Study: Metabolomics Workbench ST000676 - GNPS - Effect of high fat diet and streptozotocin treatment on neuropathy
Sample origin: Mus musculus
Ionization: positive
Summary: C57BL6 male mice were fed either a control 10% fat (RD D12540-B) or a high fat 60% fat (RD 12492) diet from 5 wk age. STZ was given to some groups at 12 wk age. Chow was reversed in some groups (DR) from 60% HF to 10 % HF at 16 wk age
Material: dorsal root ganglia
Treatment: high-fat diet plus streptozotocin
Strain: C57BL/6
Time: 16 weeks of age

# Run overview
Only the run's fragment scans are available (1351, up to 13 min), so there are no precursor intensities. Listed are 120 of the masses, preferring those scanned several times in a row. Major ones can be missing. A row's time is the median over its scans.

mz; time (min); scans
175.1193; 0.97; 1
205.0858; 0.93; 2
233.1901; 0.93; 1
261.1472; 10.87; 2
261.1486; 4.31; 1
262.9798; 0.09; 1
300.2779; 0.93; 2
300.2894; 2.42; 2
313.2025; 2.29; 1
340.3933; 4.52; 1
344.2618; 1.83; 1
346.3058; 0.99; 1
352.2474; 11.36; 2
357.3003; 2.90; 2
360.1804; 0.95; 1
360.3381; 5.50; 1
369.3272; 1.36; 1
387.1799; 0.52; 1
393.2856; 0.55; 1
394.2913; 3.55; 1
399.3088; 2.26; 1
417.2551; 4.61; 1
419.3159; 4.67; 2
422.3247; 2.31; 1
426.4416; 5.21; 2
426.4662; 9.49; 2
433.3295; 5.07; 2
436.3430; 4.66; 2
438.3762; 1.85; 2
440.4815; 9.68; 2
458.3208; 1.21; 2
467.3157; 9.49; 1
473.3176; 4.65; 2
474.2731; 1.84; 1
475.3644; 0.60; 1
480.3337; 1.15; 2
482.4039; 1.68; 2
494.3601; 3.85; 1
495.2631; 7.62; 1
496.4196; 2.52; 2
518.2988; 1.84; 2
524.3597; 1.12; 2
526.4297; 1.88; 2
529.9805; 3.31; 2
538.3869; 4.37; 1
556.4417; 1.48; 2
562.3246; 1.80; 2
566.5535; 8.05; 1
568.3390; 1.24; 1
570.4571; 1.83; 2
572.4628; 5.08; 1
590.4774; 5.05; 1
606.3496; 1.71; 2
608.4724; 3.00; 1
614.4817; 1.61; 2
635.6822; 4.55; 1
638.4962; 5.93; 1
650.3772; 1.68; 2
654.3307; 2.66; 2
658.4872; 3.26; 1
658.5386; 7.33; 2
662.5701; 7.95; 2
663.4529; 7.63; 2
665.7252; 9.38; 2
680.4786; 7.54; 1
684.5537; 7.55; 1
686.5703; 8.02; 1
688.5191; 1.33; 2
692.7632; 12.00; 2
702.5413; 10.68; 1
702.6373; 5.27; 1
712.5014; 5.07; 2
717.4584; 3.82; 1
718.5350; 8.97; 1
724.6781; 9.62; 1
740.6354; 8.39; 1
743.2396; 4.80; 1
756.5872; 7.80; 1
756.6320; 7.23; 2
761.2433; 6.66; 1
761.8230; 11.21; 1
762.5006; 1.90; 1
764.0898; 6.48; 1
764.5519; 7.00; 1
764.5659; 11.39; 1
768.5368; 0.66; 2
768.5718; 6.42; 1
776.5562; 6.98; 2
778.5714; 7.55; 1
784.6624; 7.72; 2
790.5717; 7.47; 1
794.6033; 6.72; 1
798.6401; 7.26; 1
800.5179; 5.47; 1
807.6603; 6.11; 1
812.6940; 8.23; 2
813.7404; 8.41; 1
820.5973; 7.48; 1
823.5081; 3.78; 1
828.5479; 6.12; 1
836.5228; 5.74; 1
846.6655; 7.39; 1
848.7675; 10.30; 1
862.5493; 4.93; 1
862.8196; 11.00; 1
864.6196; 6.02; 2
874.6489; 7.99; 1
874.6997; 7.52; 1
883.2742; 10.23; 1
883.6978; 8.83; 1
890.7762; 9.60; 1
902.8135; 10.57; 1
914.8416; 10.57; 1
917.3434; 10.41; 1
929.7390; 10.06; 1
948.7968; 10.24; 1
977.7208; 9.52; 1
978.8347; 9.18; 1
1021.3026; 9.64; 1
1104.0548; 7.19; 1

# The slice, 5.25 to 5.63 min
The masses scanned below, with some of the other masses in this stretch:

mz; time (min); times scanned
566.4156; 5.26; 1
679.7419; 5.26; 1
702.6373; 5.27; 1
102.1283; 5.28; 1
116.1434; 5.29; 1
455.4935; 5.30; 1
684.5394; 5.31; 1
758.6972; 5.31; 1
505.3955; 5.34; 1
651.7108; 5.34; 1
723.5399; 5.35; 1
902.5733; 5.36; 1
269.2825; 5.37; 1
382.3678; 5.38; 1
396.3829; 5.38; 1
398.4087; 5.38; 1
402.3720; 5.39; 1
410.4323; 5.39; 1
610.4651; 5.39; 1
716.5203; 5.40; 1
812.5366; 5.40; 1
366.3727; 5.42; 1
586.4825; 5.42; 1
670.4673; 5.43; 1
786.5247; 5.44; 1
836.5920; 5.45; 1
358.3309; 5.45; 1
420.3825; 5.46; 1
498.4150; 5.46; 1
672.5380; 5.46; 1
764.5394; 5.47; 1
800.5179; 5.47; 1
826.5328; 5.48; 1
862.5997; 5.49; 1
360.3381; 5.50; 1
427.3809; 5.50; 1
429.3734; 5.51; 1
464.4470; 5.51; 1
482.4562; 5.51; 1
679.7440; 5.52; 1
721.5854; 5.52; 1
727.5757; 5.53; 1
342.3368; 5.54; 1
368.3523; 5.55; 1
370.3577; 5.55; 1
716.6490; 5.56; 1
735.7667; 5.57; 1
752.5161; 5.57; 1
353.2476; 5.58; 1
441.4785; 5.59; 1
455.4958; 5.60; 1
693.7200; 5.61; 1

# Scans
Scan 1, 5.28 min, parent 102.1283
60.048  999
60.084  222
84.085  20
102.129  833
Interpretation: Tentative composition C6H16N+.

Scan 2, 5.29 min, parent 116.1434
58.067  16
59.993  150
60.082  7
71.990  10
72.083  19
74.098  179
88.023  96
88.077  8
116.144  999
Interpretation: Tentative composition C7H18N+. The call may need more than this one scan.

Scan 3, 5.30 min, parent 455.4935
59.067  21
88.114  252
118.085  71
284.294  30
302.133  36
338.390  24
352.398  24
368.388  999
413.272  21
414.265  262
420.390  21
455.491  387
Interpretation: Fragments with one fitting formula: 118.085 C5H12NO2+. Tentative formulas, best first: C29H63N2O+, score 0.21.

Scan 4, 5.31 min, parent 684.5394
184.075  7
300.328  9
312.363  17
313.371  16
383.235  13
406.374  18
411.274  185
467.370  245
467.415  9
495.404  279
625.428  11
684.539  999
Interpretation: Unassigned.

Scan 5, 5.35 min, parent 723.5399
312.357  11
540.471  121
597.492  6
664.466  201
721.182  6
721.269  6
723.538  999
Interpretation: Likely formula C39H77N2O6P ([M+Na]+, ion C39H77N2NaO6P+). Confidence 0.81. Class: Sphingolipids.
Peak assignments:
723.538 = precursor
664.466 = C36H68NNaO6P+

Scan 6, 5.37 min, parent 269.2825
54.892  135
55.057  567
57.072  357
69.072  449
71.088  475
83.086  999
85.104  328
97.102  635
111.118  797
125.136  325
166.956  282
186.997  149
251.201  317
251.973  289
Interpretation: Composition C18H37O+; not identified further. This scan alone may not settle the call.

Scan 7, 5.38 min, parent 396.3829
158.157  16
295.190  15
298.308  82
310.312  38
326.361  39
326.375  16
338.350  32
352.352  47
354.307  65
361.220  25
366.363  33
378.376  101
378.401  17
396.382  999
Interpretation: Tentative composition C25H50NO2+.

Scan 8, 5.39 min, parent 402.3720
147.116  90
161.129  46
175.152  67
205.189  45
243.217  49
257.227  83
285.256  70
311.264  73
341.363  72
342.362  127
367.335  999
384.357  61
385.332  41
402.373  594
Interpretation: Composition C27H48NO+; not identified further. Confidence 0.99. Class: Steroids and steroid derivatives.
Peak assignments:
402.373 = precursor
367.335 = C27H43+
285.256 = C21H33+
257.227 = C19H29+
147.116 = C11H15+

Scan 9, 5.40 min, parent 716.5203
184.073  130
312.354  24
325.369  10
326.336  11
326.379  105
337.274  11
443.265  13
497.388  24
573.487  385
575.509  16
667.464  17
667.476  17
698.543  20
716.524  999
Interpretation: Tentative composition C37H76NNaO8P+. This ion alone may not settle the call. Confidence 0.62.
Peak assignments:
716.524 = precursor
326.379 = C22H48N+

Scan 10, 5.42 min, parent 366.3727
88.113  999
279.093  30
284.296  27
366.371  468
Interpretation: Tentatively N-pentylnonadec-9-enamide, CCCCCCCCCC=CCCCCCCCC(=O)NCCCCC or a related isomer (C24H47NO, [M+H]+). Confidence 0.51.
Structure candidates for C24H47NO [M+H]+, most likely first:
N-pentylnonadec-9-enamide, CCCCCCCCCC=CCCCCCCCC(=O)NCCCCC: 0.16
none of these: 0.84
Peak assignments:
366.371 = precursor
88.113 = C5H14N+

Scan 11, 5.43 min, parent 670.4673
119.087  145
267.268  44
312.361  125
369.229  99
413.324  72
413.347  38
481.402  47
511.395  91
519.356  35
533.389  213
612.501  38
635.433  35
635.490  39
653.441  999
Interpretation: Tentative composition C40H64NO7+. Confidence 0.87.
Peak assignments:
653.441 = C40H61O7+
511.395 = C37H51O+
481.402 = C33H53O2+
413.324 = C24H45O5+
369.229 = C20H33O6+
312.361 = C21H46N+
267.268 = C18H35O+
119.087 = C9H11+

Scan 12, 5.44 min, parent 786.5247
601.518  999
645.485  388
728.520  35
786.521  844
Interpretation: Composition C40H78NNaO10P+; not identified further. This ion alone may not settle the call. Confidence 0.96.

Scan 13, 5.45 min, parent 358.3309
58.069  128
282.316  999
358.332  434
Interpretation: Tentative composition C21H44NO3+. Confidence 0.69.
Peak assignments:
358.332 = precursor
282.316 = C19H40N+

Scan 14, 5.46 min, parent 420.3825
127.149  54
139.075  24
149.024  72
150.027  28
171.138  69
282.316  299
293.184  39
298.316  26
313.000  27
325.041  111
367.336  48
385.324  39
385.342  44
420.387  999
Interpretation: Tentative composition C27H50NO2+. Confidence 0.84. Class: Steroids and steroid derivatives.
Structure candidates, most likely first:
7alpha-Hydroxycholesterol, CC(C)CCCC(C)C1CCC2C3C(O)C=C4CC(O)CCC4(C)C3CCC12C as [M+NH4]+: 0.28
CC(C)CCCC(C)(O)C1CCC2C3CC(O)C4CC(N)CCC4(C)C3CCC21C as [M+H]+: 0.03
CC(C)CCCC(C)C1C(O)CC2C3CCC4CC(O)CC(N)C4(C)C3CCC21C as [M+H]+: 0.03
none of these: 0.66
Peak assignments:
420.387 = precursor
367.336 = C27H43+
282.316 = C19H40N+
171.138 = C10H19O2+
139.075 = C8H11O2+
127.149 = C9H19+

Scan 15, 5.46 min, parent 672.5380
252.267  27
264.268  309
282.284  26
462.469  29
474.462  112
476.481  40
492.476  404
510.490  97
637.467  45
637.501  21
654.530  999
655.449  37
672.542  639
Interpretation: [M+H]+ of HexCer 18:1;O2/14:0, C38H73NO8 (rule-based lipid annotation). Double-bond positions are not determined.
Peak assignments:
672.542 = precursor
654.530 = C38H72NO7+
510.490 = C32H64NO3+
492.476 = C32H62NO2+
264.268 = C18H34N+

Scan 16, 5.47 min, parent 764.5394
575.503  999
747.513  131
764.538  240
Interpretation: Likely formula C40H75O10P ([M+NH4]+, ion C40H79NO10P+). Confidence 0.98. Class: Glycerophospholipids.
Peak assignments:
764.538 = precursor
747.513 = C40H76O10P+
575.503 = C37H67O4+

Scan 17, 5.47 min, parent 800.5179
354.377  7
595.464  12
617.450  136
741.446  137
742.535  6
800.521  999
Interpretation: Tentatively the lipid PC 36:6 (C44H76NO8P, [M+Na]+). Confidence 0.60.
Peak assignments:
800.521 = precursor
741.446 = C41H67NaO8P+

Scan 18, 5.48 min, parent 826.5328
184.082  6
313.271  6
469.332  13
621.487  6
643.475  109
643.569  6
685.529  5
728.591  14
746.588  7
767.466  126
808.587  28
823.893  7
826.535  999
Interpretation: Likely formula C46H78NO8P ([M+Na]+, ion C46H78NNaO8P+). Confidence 0.96. Class: Glycerophospholipids.
Peak assignments:
826.535 = precursor
767.466 = C43H69NaO8P+
313.271 = C19H37O3+

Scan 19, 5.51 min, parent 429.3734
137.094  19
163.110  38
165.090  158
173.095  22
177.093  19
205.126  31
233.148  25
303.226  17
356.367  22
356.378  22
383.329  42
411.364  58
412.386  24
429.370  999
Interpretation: Tentative composition C29H49O2+. Confidence 0.77.
Peak assignments:
429.370 = precursor
411.364 = C29H47O+
383.329 = C27H43O+
173.095 = C12H13O+
165.090 = C10H13O2+

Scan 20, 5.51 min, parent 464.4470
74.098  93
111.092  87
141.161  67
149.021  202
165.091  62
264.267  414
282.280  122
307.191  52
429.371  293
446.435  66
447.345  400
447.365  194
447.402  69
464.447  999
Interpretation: Level 4: C30H58NO2+.
Peak assignments:
464.447 = precursor
446.435 = C30H56NO+
282.280 = C18H36NO+
264.267 = C18H34N+
165.091 = C10H13O2+

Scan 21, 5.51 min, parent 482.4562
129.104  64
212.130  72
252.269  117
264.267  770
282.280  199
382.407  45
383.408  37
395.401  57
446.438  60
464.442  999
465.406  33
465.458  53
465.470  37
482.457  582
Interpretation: Level 3: Cer 18:1;O2/12:0 | C30H59NO3 | [M+H]+. Double-bond positions are not determined.
Peak assignments:
482.457 = precursor
446.438 = C30H56NO+
382.407 = C25H52NO+
282.280 = C18H36NO+
264.267 = C18H34N+
252.269 = C17H34N+

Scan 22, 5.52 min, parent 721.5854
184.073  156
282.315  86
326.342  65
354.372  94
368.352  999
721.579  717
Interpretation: Tentative formulas, best first: C39H82N2O7P+, score 0.23.

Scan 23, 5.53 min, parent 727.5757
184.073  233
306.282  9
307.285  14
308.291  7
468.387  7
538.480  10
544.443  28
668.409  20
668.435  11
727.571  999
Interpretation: Fragments are those of a sphingomyelin. Mass fits SM 36:3;O2, C41H79N2O6P, as [M+H]+. Sum composition; the individual chains are not resolved.
Peak assignments:
727.571 = precursor
184.073 = C5H15NO4P+

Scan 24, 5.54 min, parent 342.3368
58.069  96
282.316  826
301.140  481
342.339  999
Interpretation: Tentative composition C21H44NO2+. Confidence 0.69.
Peak assignments:
342.339 = precursor
282.316 = C19H40N+

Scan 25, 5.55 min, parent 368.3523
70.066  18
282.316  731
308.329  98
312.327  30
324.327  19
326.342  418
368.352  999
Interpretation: Composition C23H46NO2+; not identified further. Confidence 0.98.
Peak assignments:
368.352 = precursor
326.342 = C21H44NO+
312.327 = C20H42NO+
282.316 = C19H40N+

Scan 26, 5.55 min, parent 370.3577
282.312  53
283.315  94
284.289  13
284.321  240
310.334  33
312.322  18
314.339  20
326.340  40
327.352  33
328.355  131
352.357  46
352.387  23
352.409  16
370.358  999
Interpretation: Tentative composition C23H46NO2+. What was isolated is the M+2 isotope of that ion.

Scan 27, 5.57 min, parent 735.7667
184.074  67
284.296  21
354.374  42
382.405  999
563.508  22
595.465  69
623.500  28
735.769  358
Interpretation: Tentative formulas, best first: C48H99N2O2+, score 0.26.

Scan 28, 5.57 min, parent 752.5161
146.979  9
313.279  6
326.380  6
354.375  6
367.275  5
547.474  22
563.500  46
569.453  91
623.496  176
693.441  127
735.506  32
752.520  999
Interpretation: Likely formula C40H76NO8P ([M+Na]+, ion C40H76NNaO8P+). Confidence 0.82. Class: Glycerophospholipids. This scan alone may not settle the call.

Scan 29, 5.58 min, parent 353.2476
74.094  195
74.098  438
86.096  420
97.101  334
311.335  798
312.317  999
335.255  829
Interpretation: Fragments with one fitting formula: 97.101 C7H13+, 86.096 C5H12N+.

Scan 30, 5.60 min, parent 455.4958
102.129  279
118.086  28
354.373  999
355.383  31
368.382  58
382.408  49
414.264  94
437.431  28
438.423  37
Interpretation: Fragments with one fitting formula: 102.129 C6H16N+. Tentative formulas, best first: C29H63N2O+, score 0.12.

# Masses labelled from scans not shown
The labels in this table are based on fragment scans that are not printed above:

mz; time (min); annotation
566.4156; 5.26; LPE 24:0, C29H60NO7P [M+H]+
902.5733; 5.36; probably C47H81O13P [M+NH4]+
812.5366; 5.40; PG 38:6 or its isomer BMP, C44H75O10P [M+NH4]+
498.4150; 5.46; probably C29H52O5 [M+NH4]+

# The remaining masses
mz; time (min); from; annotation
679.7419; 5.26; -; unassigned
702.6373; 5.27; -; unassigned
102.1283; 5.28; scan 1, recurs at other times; tentatively C6H16N+ (perhaps background, or a peak's tail)
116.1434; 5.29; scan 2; tentatively C7H18N+
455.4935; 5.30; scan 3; unassigned
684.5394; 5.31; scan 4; unassigned
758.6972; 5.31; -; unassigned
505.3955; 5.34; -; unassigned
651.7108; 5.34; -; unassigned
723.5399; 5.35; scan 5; probably C39H77N2O6P [M+Na]+
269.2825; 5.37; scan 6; probably C18H37O+
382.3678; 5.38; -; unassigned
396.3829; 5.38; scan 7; tentatively C25H50NO2+
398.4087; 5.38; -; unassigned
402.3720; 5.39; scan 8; C27H48NO+
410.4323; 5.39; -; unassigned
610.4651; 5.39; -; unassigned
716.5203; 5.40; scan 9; tentatively C37H76NNaO8P+
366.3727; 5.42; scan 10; tentatively N-pentylnonadec-9-enamide or an isomer, C24H47NO [M+H]+
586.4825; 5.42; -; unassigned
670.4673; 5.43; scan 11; tentatively C40H64NO7+
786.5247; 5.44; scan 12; probably C40H78NNaO10P+
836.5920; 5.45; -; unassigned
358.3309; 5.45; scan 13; tentatively C21H44NO3+
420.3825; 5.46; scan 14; tentatively C27H50NO2+
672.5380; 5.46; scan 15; HexCer 18:1;O2/14:0, C38H73NO8 [M+H]+
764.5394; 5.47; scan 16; probably C40H75O10P [M+NH4]+
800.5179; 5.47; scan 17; tentatively PC 36:6, C44H76NO8P [M+Na]+
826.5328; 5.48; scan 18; probably C46H78NO8P [M+Na]+
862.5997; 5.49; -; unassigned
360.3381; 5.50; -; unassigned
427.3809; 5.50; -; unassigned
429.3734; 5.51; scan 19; tentatively C29H49O2+
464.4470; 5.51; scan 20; C30H58NO2+
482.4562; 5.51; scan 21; Cer 18:1;O2/12:0, C30H59NO3 [M+H]+
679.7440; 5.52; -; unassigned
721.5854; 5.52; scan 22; unassigned
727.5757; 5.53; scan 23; SM 36:3;O2, C41H79N2O6P [M+H]+
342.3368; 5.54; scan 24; tentatively C21H44NO2+
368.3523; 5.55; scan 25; C23H46NO2+
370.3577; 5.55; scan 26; perhaps an isotope peak of C23H46NO2+
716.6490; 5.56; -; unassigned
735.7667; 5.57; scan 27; unassigned
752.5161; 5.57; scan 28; probably C40H76NO8P [M+Na]+
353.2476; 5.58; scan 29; unassigned
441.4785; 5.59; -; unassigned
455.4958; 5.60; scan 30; unassigned
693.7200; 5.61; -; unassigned